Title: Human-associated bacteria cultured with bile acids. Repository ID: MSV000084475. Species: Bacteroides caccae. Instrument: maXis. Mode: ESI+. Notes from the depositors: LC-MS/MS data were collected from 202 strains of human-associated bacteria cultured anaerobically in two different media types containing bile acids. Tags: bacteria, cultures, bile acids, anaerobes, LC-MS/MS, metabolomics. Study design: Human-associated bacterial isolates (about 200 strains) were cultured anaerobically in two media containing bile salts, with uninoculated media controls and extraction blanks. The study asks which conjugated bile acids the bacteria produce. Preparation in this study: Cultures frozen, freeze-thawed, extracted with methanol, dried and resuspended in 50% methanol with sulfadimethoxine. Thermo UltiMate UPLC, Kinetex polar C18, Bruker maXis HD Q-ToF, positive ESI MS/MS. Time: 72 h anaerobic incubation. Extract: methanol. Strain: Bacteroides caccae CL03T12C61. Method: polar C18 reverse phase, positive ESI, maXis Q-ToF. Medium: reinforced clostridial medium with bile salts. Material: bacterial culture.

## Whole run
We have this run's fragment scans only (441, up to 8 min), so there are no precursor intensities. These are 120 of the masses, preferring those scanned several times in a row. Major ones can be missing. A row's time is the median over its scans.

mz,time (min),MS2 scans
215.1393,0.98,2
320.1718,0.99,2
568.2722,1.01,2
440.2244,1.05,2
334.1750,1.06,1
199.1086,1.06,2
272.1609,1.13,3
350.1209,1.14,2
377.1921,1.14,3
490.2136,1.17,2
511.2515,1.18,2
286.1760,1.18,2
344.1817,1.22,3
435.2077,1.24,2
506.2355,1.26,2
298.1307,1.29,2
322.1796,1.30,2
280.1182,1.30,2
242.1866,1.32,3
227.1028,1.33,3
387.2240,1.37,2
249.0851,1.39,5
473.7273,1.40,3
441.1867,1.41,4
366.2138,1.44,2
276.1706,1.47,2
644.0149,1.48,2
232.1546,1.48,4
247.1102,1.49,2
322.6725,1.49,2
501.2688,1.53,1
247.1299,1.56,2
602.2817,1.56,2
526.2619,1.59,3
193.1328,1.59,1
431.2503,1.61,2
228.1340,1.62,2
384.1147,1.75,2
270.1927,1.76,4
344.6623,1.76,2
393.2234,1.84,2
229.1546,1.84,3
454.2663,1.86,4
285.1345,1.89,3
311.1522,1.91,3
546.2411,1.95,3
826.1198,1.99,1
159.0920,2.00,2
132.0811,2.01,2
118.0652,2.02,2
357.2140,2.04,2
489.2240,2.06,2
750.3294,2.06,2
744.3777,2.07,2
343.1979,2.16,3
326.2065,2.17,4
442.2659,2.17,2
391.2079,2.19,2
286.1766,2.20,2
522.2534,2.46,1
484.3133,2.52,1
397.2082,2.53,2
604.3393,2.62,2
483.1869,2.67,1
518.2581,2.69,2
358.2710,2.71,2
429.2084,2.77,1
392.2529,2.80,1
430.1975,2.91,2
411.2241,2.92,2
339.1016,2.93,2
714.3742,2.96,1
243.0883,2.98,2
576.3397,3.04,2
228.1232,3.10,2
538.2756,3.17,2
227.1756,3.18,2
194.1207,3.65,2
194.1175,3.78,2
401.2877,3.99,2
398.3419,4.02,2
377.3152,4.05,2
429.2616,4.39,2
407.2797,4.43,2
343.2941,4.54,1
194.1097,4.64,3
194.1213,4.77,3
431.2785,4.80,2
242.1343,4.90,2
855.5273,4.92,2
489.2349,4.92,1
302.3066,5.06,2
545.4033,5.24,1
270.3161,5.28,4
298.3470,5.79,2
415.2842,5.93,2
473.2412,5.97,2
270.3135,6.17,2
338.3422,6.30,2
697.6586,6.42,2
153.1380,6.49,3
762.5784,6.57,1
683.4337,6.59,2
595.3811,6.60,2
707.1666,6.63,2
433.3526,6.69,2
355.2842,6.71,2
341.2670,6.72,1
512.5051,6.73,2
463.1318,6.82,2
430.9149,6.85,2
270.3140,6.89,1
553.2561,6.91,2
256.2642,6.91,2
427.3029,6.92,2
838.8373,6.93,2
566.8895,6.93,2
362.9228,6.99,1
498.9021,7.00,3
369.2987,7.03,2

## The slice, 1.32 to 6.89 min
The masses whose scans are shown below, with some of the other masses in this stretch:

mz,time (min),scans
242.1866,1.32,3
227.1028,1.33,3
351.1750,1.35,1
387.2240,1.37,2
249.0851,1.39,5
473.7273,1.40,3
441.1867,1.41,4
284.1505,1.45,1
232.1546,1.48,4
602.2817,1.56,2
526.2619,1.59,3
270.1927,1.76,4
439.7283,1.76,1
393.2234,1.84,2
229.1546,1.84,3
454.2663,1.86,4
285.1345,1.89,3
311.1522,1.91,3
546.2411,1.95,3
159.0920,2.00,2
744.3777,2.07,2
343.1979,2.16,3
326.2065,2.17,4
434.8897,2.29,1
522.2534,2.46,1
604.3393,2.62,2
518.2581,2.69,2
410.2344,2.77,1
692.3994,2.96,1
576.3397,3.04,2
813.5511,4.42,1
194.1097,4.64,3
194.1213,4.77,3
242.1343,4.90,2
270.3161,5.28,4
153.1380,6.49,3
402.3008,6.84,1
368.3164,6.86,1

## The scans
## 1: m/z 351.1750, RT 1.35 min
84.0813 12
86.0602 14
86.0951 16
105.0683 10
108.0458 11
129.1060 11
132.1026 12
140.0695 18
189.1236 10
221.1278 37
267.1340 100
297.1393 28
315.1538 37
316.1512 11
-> Ion C14H27N2O8+, likely [M+H]+ of C14H26N2O8; structure open. Confidence 0.86. Likely class: Carboxylic acids and derivatives. A better scan would help confirm this.
Peak formulas, by exact mass: 84.0813 C5H10N+; 86.0602 C4H8NO+; 132.1026 C6H14NO2+; 189.1236 C8H17N2O3+; 221.1278 C12H17N2O2+; 267.1340 C13H19N2O4+; 315.1538 C14H23N2O6+ (2 H2O lost)

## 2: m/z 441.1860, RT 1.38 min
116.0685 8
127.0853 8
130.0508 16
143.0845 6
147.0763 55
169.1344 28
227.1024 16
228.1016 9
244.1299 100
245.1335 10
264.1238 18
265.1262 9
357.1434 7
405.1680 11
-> Ion C20H29N2O9+, likely [M+H]+ of C20H28N2O9; structure open. Confidence 0.84. Likely class: Carboxylic acids and derivatives. A better scan would help confirm this.
Candidates for C20H28N2O9 [M+H]+, with the chance of each: O=C(CNC(Cc1ccc(O)cc1)C(=O)N1CCCC1C(=O)O)C(O)C(O)C(O)CO (in silico) 0.06; O=C(O)C1CCCN1C(=O)C(Cc1ccc(O)cc1)NCC1(O)OC(CO)C(O)C1O (in silico) 0.05; other 0.89
Peak formulas, by exact mass: 130.0508 C5H8NO3+; 147.0763 C5H11N2O3+; 169.1344 C9H17N2O+; 227.1024 C10H15N2O4+; 228.1016 C14H14NO2+; 264.1238 C14H18NO4+; 357.1434 C19H21N2O5+; 405.1680 C20H25N2O7+ (2 H2O lost)

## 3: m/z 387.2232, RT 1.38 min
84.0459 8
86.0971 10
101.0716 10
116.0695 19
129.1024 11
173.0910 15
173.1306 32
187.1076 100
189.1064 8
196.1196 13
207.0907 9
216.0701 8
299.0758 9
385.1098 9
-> Ion C17H31N4O6+, likely [M+H]+ of C17H30N4O6; structure open. A better scan would help confirm this. Confidence 0.91.
Candidates for C17H30N4O6 [M+H]+, with the chance of each: CCC(C)C(NC(=O)C(N)CO)C(=O)N1CCCC1C(=O)NC(C)C(=O)O (in silico) 0.07; CC(C)CC(NC(=O)C(N)CO)C(=O)N1CCCC1C(=O)NC(C)C(=O)O (in silico) 0.07; CC(NC(=O)C1CCCN1C(=O)C(NC(=O)C(N)C(C)O)C(C)C)C(=O)O (in silico) 0.03; other 0.83
Peak formulas, by exact mass: 86.0971 C5H12N+; 101.0716 C4H9N2O+; 129.1024 C6H13N2O+; 173.0910 C7H13N2O3+; 187.1076 C8H15N2O3+; 196.1196 C10H16N2O2+•; 207.0907 C14H11N2+

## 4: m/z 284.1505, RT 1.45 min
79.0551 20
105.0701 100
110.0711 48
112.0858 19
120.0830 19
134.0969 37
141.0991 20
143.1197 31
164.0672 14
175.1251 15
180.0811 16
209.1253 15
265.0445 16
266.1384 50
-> The ion is C14H22NO5+. A better scan would help confirm this.

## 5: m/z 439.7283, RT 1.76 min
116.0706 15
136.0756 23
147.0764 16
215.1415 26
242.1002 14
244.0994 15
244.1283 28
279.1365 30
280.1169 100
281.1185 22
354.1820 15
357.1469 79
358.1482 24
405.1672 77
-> By mass alone: 147.0764 C5H11N2O3+, 116.0706 C5H10NO2+.

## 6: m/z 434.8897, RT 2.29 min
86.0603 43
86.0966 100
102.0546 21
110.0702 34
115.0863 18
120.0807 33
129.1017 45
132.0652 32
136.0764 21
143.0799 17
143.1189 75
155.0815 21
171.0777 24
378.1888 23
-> By mass alone: 136.0764 C8H10NO+, 132.0652 C5H10NO3+, 120.0807 C8H10N+, 115.0863 C5H11N2O+, 102.0546 C4H8NO2+, 86.0966 C5H12N+, 86.0603 C4H8NO+. Often a marker: 136.0764 (tyrosine immonium), 120.0807 (phenylalanine immonium), 86.0966 (leucine or isoleucine immonium); isomers are possible.

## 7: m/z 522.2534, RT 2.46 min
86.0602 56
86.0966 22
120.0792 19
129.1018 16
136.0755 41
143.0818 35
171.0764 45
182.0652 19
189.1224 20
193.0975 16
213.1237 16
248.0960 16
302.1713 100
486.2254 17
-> Tentative composition C24H36N5O8+. Confidence 0.56.
Peak formulas, by exact mass: 86.0602 C4H8NO+; 86.0966 C5H12N+; 129.1018 C6H13N2O+; 136.0755 C8H10NO+; 143.0818 C6H11N2O2+; 171.0764 C7H11N2O3+; 182.0652 C5H12NO6+; 193.0975 C10H13N2O2+; 213.1237 C10H17N2O3+; 302.1713 C13H24N3O5+

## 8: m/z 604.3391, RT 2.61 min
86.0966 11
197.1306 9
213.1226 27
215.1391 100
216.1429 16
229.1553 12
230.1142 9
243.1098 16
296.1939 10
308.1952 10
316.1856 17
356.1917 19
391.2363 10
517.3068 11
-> By mass alone: 86.0966 C5H12N+.

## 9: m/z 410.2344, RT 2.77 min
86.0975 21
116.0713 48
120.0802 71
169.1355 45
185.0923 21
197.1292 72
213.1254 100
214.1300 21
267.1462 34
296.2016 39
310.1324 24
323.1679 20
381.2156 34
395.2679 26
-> By mass alone: 120.0802 C8H10N+, 116.0713 C5H10NO2+. Often a marker: 120.0802 (phenylalanine immonium); isomers are possible.

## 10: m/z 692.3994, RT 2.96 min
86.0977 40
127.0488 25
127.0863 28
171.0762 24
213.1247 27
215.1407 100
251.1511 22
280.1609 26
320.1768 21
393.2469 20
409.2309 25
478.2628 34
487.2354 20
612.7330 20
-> By mass alone: 171.0762 C7H11N2O3+.

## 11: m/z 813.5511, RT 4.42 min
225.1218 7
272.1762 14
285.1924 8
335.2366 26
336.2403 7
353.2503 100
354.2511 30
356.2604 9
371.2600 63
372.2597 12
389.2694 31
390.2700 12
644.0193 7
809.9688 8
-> The ion is C48H77O10+.

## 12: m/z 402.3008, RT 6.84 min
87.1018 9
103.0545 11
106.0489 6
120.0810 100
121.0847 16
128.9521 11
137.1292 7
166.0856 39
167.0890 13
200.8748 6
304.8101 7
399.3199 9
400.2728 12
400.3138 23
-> Tentatively the lipid FA 16:1 amide of phenylalanine (C25H39NO3, [M+H]+). Confidence 0.51.
Peak formulas, by exact mass: 103.0545 C8H7+; 106.0489 C3H8NO3+; 120.0810 C8H10N+; 166.0856 C9H12NO2+

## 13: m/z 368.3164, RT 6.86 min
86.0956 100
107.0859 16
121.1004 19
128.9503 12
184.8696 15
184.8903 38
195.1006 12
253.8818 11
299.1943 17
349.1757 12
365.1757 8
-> Ion C22H42NO3+, likely [M+H]+ of C22H41NO3; structure open. Confidence 0.78.
Peak formulas, by exact mass: 86.0956 C5H12N+; 107.0859 C8H11+; 121.1004 C9H13+; 195.1006 C11H15O3+

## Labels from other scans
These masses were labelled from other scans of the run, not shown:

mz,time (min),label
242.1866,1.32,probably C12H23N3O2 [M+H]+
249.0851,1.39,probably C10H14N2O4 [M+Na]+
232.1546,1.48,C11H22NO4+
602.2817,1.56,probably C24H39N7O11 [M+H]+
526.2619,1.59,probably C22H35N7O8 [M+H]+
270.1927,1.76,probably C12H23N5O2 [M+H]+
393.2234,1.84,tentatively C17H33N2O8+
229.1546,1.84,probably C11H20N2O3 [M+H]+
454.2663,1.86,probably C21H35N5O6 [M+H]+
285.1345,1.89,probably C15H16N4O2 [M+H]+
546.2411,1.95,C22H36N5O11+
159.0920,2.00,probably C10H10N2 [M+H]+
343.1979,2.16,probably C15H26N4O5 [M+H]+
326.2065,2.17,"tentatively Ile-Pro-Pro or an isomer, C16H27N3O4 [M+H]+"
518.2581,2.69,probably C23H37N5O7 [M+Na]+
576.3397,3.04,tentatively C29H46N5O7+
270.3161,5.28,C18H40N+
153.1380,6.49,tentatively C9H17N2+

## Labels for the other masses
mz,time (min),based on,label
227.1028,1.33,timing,probably [M+H]+ of the molecule that gives 249.0851 (C10H14N2O4)
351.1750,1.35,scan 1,probably C14H26N2O8 [M+H]+
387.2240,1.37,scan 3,probably C17H30N4O6 [M+H]+
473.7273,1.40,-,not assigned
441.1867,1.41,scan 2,probably C20H28N2O9 [M+H]+
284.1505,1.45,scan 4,probably C14H22NO5+
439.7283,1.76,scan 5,not assigned
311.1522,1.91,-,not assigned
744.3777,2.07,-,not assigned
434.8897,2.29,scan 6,not assigned
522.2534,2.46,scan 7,tentatively C24H36N5O8+
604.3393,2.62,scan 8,not assigned
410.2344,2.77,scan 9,not assigned
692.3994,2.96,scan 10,not assigned
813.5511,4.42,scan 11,probably C48H77O10+
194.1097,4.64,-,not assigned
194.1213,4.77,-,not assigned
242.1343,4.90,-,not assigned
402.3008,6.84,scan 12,"tentatively FA 16:1 amide of phenylalanine, C25H39NO3 [M+H]+"
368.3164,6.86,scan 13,probably C22H41NO3 [M+H]+

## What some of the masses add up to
- At 1.39 min, 2 masses probably come from one molecule, C10H14N2O4: 249.0851 [M+Na]+ and 227.1028 [M+H]+.